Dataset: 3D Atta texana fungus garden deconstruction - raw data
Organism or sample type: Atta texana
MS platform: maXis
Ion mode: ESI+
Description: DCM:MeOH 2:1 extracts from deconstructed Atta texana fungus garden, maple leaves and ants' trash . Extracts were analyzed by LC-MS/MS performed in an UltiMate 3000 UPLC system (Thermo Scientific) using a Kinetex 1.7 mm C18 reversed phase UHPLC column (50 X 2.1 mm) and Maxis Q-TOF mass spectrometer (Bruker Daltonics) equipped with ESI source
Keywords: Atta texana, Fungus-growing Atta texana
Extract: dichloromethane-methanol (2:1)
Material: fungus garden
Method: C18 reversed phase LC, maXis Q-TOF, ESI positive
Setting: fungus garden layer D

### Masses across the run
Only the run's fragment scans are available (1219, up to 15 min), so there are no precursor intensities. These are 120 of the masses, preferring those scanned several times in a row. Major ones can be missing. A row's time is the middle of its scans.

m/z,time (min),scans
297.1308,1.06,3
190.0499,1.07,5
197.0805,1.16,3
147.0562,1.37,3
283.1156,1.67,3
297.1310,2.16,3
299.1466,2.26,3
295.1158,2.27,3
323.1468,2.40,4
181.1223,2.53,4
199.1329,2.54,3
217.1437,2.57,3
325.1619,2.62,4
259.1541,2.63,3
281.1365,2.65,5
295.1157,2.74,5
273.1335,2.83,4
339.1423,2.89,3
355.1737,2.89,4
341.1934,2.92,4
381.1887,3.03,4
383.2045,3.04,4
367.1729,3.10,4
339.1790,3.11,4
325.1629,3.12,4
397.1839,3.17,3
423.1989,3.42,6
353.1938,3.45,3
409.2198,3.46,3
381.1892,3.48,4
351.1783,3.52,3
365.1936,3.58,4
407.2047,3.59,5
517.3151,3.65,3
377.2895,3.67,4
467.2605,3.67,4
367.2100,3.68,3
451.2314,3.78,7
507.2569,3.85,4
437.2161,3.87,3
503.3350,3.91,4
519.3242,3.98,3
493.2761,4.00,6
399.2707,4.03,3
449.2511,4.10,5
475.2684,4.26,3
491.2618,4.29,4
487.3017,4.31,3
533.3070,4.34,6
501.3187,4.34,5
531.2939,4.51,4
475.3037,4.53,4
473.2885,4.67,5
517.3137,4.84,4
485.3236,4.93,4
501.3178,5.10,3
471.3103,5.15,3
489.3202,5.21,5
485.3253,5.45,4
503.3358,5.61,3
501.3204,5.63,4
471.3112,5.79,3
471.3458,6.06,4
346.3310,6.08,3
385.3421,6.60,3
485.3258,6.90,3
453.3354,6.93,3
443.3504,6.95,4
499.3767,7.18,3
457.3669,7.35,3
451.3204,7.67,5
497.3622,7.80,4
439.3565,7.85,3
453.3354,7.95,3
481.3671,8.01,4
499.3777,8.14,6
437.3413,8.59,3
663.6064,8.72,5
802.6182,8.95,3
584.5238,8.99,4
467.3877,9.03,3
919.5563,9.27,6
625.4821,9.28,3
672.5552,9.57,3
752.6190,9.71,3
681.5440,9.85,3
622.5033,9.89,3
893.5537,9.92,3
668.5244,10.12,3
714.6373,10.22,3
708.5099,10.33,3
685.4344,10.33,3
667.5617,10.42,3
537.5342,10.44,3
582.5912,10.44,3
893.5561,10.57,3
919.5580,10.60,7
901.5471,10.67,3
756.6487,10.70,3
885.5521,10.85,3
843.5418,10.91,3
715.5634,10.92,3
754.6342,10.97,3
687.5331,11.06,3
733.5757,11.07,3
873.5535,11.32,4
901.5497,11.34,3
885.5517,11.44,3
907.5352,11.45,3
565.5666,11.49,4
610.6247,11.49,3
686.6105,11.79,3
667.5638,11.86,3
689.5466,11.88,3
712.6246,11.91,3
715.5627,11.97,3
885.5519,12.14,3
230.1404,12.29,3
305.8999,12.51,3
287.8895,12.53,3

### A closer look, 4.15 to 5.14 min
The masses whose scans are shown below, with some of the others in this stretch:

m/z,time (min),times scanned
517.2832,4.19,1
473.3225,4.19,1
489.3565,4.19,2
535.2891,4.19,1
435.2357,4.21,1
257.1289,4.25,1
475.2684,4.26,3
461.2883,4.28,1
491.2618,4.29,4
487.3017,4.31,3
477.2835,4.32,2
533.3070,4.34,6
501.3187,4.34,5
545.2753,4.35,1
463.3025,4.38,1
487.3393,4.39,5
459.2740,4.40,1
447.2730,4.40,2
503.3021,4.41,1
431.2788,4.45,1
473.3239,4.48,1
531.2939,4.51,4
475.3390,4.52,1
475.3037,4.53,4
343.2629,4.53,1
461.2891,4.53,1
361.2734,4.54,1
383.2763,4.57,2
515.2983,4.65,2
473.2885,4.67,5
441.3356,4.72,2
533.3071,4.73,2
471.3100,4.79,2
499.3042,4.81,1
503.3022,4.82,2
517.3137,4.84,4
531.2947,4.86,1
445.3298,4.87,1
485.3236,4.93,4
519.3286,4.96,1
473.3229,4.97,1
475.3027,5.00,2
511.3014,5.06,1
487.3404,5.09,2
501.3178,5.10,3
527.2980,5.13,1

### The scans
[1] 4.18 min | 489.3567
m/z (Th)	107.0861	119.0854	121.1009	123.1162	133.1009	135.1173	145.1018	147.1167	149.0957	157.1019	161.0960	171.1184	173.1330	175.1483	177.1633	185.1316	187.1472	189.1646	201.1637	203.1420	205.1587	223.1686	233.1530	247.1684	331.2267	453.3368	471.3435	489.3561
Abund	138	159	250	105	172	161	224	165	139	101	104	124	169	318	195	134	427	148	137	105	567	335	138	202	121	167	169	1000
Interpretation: Ion formula C30H49O5+; adduct and structure open. Class: Prenol lipids.
Peak formulas, by exact mass:
107.0861: C8H11+
119.0854: C9H11+
123.1162: C9H15+
149.0957: C10H13O+
157.1019: C12H13+
161.0960: C11H13O+
173.1330: C13H17+
175.1483: C13H19+
177.1633: C13H21+
185.1316: C14H17+
187.1472: C14H19+
189.1646: C14H21+
201.1637: C15H21+
203.1420: C14H19O+
205.1587: C14H21O+
223.1686: C14H23O2+
233.1530: C15H21O2+
247.1684: C16H23O2+
331.2267: C21H31O3+
453.3368: C30H45O3+
489.3561: C30H49O5+ precursor

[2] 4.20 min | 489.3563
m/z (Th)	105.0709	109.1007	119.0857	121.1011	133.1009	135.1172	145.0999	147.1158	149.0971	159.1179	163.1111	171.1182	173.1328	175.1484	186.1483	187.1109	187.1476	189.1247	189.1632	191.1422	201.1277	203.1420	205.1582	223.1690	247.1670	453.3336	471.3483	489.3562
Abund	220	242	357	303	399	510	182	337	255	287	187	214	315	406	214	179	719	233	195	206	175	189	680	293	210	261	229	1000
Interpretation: Ion formula C30H49O5+; adduct and structure open. Class: Prenol lipids.
Peak formulas, by exact mass:
109.1007: C8H13+
119.0857: C9H11+
163.1111: C11H15O+
173.1328: C13H17+
175.1484: C13H19+
187.1109: C13H15O+
187.1476: C14H19+
189.1632: C14H21+
191.1422: C13H19O+
201.1277: C14H17O+
203.1420: C14H19O+
205.1582: C14H21O+
223.1690: C14H23O2+
453.3336: C30H45O3+
471.3483: C30H47O4+
489.3562: C30H49O5+ precursor

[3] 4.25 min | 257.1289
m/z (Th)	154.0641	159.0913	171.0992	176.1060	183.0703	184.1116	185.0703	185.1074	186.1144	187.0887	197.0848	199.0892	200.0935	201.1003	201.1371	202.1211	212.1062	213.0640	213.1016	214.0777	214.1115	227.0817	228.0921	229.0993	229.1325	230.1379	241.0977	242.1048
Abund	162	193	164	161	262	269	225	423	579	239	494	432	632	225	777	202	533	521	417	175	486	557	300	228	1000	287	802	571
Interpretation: Ion formula C15H17N2O2+; adduct and structure open.
Peak formulas, by exact mass:
154.0641: C11H8N+
159.0913: C10H11N2+
176.1060: C11H14NO+
184.1116: C13H14N+
185.0703: C11H9N2O+
185.1074: C12H13N2+
186.1144: C12H14N2+•
200.0935: C12H12N2O+•
212.1062: C14H14NO+
213.1016: C13H13N2O+
227.0817: C13H11N2O2+
229.1325: C14H17N2O+
241.0977: C14H13N2O2+
242.1048: C14H14N2O2+•

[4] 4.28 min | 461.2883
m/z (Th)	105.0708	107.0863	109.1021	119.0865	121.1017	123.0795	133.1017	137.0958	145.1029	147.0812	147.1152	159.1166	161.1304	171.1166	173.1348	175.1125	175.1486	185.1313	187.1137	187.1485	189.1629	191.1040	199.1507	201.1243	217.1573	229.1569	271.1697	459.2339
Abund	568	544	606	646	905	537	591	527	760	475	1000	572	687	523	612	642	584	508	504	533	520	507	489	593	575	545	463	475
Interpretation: Ion formula probably C27H41O6+.

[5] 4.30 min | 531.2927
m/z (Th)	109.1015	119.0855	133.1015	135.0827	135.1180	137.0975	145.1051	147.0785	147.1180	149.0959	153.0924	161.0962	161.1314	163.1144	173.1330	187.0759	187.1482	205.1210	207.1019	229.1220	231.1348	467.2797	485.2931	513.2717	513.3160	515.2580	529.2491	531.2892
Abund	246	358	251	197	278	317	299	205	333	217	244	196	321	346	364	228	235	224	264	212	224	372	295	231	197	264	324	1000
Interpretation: Ion formula probably C28H44NaO8+. A better scan would help confirm this.

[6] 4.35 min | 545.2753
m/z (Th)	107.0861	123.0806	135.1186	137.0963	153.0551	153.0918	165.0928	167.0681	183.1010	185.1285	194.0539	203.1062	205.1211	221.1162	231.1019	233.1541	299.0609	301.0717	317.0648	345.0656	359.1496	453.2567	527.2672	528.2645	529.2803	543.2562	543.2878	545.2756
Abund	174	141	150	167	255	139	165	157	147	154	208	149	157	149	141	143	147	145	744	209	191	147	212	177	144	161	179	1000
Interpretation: Ion formula probably C30H41O9+.
Peak formulas, by exact mass:
107.0861: C8H11+
123.0806: C8H11O+
137.0963: C9H13O+
153.0551: C8H9O3+
153.0918: C9H13O2+
183.1010: C10H15O3+
203.1062: C13H15O2+
205.1211: C13H17O2+
221.1162: C13H17O3+
231.1019: C14H15O3+
233.1541: C15H21O2+
301.0717: C16H13O6+
317.0648: C16H13O7+
359.1496: C20H23O6+
545.2756: C30H41O9+ precursor

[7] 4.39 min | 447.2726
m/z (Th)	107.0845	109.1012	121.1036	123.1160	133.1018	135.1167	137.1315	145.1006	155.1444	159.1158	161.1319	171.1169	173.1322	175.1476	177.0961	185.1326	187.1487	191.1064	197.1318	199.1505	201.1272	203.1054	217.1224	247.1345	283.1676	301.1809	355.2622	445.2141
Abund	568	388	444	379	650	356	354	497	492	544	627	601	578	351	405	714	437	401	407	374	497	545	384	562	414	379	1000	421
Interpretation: Ion formula probably C26H39O6+. A better scan would help confirm this.
Peak formulas, by exact mass:
107.0845: C8H11+
109.1012: C8H13+
123.1160: C9H15+
137.1315: C10H17+
159.1158: C12H15+
161.1319: C12H17+
171.1169: C13H15+
173.1322: C13H17+
175.1476: C13H19+
185.1326: C14H17+
187.1487: C14H19+
191.1064: C12H15O2+
197.1318: C15H17+
201.1272: C14H17O+
203.1054: C13H15O2+
217.1224: C14H17O2+
283.1676: C19H23O2+
301.1809: C19H25O3+
355.2622: C24H35O2+

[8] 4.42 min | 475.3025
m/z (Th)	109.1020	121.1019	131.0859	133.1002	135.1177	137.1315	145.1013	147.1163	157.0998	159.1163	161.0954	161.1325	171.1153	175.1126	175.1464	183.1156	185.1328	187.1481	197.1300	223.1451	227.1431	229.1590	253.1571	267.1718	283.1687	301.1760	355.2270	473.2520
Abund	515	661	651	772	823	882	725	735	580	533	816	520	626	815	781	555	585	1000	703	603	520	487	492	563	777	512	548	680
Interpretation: Ion formula probably C28H43O6+. A better scan would help confirm this.
Peak formulas, by exact mass:
109.1020: C8H13+
131.0859: C10H11+
137.1315: C10H17+
159.1163: C12H15+
161.0954: C11H13O+
161.1325: C12H17+
185.1328: C14H17+
187.1481: C14H19+
227.1431: C16H19O+
229.1590: C16H21O+
283.1687: C19H23O2+
355.2270: C23H31O3+

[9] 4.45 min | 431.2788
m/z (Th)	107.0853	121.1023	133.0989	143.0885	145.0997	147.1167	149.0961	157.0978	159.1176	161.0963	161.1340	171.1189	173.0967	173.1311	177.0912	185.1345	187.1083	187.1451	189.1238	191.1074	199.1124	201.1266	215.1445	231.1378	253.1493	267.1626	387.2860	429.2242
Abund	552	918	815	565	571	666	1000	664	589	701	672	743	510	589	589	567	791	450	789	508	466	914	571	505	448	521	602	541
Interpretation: Ion formula probably C26H39O5+.

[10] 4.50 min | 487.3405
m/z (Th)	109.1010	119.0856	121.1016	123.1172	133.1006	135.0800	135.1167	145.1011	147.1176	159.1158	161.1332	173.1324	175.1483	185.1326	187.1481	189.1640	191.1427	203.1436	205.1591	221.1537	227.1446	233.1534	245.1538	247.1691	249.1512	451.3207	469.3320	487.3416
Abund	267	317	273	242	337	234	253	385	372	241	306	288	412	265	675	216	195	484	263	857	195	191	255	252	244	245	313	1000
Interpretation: Ion formula probably C30H47O5+.
Peak formulas, by exact mass:
109.1010: C8H13+
119.0856: C9H11+
123.1172: C9H15+
135.0800: C9H11O+
159.1158: C12H15+
161.1332: C12H17+
173.1324: C13H17+
175.1483: C13H19+
185.1326: C14H17+
187.1481: C14H19+
189.1640: C14H21+
191.1427: C13H19O+
203.1436: C14H19O+
205.1591: C14H21O+
221.1537: C14H21O2+
233.1534: C15H21O2+
245.1538: C16H21O2+
247.1691: C16H23O2+
451.3207: C30H43O3+
469.3320: C30H45O4+
487.3416: C30H47O5+ precursor

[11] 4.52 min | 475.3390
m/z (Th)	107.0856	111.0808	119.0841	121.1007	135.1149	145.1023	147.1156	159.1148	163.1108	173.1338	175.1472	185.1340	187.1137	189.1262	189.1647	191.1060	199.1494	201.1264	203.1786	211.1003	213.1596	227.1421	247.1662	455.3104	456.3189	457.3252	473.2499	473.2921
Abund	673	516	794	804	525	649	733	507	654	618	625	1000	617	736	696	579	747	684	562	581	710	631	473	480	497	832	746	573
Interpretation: Ion formula C29H47O5+; adduct and structure open. A better scan would help confirm this.

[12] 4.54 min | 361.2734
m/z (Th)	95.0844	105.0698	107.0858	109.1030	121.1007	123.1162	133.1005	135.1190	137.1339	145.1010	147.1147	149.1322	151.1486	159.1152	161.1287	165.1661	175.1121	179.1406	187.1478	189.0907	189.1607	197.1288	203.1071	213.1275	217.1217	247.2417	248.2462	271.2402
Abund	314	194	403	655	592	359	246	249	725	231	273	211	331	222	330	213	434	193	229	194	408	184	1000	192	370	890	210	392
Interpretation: Likely formula C23H36O3 ([M+H]+, ion C23H37O3+).
Peak formulas, by exact mass:
105.0698: C8H9+
107.0858: C8H11+
123.1162: C9H15+
149.1322: C11H17+
151.1486: C11H19+
175.1121: C12H15O+
187.1478: C14H19+
189.0907: C12H13O2+
203.1071: C13H15O2+
217.1217: C14H17O2+
247.2417: C18H31+

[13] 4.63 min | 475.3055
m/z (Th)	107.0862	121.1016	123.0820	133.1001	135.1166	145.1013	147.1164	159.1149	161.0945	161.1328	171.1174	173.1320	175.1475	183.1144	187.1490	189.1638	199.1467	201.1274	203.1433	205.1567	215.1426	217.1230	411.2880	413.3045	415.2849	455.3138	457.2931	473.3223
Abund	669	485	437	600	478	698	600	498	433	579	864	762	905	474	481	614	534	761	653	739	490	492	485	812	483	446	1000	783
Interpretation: Ion formula C28H43O6+; adduct and structure open.
Structure candidates for C28H42O6 [M+H]+, most likely first:
Ambruticin, CCC1OC(C(C)=CC(C)C=CC2C(C)C2C=CC2OC(CC(=O)O)CC(O)C2O)CC=C1C (28%)
other (72%)
Peak formulas, by exact mass:
107.0862: C8H11+
161.1328: C12H17+
171.1174: C13H15+
173.1320: C13H17+
175.1475: C13H19+
187.1490: C14H19+
189.1638: C14H21+
201.1274: C14H17O+
203.1433: C14H19O+
215.1426: C15H19O+
217.1230: C14H17O2+
411.2880: C27H39O3+
413.3045: C27H41O3+
415.2849: C26H39O4+
457.2931: C28H41O5+

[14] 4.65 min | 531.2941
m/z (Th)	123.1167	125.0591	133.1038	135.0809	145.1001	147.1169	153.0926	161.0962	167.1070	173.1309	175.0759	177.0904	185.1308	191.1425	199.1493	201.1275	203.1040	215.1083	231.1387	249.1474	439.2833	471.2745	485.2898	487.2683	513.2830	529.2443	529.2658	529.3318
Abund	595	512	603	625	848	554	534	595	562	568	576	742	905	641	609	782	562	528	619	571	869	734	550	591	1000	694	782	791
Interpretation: Ion formula C30H43O8+; adduct and structure open.
Peak formulas, by exact mass:
123.1167: C9H15+
125.0591: C7H9O2+
135.0809: C9H11O+
161.0962: C11H13O+
167.1070: C10H15O2+
175.0759: C11H11O2+
177.0904: C11H13O2+
191.1425: C13H19O+
201.1275: C14H17O+
231.1387: C15H19O2+
249.1474: C15H21O3+
439.2833: C28H39O4+
471.2745: C28H39O6+
485.2898: C29H41O6+
487.2683: C28H39O7+
513.2830: C30H41O7+

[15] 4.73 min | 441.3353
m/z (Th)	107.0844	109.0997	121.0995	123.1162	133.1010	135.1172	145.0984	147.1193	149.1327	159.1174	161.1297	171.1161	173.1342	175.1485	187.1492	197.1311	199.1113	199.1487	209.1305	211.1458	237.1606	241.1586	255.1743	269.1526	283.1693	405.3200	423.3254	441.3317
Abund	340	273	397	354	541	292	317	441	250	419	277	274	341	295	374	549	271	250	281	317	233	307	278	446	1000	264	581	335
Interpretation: Ion formula C29H45O3+; adduct and structure open.
Peak formulas, by exact mass:
123.1162: C9H15+
149.1327: C11H17+
159.1174: C12H15+
171.1161: C13H15+
175.1485: C13H19+
199.1113: C14H15O+
199.1487: C15H19+
241.1586: C17H21O+
255.1743: C18H23O+
269.1526: C18H21O2+
283.1693: C19H23O2+
423.3254: C29H43O2+
441.3317: C29H45O3+ precursor

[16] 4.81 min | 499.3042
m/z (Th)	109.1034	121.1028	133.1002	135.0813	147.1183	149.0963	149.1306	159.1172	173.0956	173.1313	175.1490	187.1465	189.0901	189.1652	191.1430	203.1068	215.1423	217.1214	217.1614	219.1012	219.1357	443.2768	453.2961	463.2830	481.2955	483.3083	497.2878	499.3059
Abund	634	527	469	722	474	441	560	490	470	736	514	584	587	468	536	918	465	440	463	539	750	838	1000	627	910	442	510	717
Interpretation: Ion formula probably C30H43O6+.

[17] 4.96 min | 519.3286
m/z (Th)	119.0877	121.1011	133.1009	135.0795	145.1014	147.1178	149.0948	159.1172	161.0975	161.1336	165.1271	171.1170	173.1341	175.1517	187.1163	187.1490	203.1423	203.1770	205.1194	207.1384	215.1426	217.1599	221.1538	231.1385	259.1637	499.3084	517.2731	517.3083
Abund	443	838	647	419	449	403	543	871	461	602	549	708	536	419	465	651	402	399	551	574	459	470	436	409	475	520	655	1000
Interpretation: Ion formula probably C28H48NaO7+. A better scan would help confirm this.

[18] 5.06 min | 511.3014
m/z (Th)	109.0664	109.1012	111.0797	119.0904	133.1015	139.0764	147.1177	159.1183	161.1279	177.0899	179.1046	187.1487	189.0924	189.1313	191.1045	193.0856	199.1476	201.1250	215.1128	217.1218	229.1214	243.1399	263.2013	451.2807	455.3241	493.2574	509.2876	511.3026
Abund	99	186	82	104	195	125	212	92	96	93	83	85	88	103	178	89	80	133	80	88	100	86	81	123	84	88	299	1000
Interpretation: Ion formula probably C29H44NaO6+.
Peak formulas, by exact mass:
109.1012: C8H13+
111.0797: C7H11O+
177.0899: C11H13O2+
179.1046: C9H16NaO2+
187.1487: C14H19+
191.1045: C10H16NaO2+
193.0856: C11H13O3+
199.1476: C15H19+
201.1250: C12H18NaO+
217.1218: C14H17O2+
229.1214: C15H17O2+
263.2013: C17H27O2+
451.2807: C27H40NaO4+
511.3026: C29H44NaO6+ precursor

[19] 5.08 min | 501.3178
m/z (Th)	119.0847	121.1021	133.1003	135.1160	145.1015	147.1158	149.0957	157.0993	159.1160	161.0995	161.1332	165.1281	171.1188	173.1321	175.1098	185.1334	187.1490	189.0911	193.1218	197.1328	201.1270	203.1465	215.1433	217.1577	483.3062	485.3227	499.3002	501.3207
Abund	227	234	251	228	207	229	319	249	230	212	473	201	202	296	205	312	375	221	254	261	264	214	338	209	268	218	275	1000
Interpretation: Ion formula C30H45O6+; adduct and structure open. A better scan would help confirm this.
Peak formulas, by exact mass:
119.0847: C9H11+
149.0957: C10H13O+
159.1160: C12H15+
161.1332: C12H17+
165.1281: C11H17O+
173.1321: C13H17+
187.1490: C14H19+
189.0911: C12H13O2+
193.1218: C12H17O2+
197.1328: C15H17+
201.1270: C14H17O+
215.1433: C15H19O+
217.1577: C15H21O+
501.3207: C30H45O6+ precursor

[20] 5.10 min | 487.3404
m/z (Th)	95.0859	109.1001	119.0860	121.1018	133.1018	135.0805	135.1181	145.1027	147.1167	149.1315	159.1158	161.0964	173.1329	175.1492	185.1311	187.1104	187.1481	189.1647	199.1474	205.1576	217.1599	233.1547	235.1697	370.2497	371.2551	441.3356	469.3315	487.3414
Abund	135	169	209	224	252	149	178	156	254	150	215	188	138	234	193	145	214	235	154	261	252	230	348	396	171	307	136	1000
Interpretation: Likely formula C30H46O5 ([M+H]+, ion C30H47O5+).
Peak formulas, by exact mass:
95.0859: C7H11+
119.0860: C9H11+
135.0805: C9H11O+
149.1315: C11H17+
159.1158: C12H15+
161.0964: C11H13O+
173.1329: C13H17+
187.1481: C14H19+
199.1474: C15H19+
205.1576: C14H21O+
235.1697: C15H23O2+
370.2497: C24H34O3+•
441.3356: C29H45O3+
469.3315: C30H45O4+
487.3414: C30H47O5+ precursor

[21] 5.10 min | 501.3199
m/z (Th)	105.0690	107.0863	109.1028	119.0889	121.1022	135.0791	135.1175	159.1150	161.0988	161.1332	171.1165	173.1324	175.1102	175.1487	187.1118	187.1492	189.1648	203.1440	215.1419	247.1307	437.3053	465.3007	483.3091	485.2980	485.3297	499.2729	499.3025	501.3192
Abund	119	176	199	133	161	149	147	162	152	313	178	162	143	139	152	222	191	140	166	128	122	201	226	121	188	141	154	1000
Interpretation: Ion formula C30H45O6+; adduct and structure open.

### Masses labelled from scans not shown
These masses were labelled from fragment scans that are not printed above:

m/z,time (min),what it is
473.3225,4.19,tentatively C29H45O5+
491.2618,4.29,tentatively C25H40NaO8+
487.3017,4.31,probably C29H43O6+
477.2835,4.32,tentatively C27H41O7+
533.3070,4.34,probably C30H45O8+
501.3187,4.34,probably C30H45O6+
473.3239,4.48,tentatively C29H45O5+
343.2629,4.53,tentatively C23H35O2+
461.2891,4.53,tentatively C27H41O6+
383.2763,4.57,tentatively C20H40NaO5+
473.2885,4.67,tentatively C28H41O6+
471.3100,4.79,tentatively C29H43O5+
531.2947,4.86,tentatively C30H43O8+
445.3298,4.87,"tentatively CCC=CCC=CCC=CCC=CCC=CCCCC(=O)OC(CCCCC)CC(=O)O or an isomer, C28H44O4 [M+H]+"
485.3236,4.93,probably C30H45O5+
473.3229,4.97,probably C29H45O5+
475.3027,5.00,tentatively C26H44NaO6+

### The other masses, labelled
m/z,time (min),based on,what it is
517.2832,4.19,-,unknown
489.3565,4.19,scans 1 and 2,C30H49O5+
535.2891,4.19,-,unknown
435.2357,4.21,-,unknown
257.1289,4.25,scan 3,C15H17N2O2+
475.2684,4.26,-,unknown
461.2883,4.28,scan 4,tentatively C27H41O6+
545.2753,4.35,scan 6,tentatively C30H41O9+
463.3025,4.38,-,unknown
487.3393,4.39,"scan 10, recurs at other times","tentatively C30H47O5+ (perhaps background, or a peak's tail)"
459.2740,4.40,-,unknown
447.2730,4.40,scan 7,tentatively C26H39O6+
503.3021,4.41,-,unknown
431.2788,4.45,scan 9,tentatively C26H39O5+
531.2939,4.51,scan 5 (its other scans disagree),tentatively C28H44NaO8+
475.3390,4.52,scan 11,probably C29H47O5+
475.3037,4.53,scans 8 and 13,tentatively C28H43O6+
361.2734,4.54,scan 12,probably C23H36O3 [M+H]+
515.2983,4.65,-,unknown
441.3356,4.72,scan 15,C29H45O3+
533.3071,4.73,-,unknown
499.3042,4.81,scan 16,tentatively C30H43O6+
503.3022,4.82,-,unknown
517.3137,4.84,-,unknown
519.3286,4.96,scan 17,tentatively C28H48NaO7+
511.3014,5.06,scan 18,tentatively C29H44NaO6+
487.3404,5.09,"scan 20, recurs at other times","probably C30H46O5 [M+H]+ (perhaps background, or a peak's tail)"
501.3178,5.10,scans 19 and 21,probably C30H45O6+
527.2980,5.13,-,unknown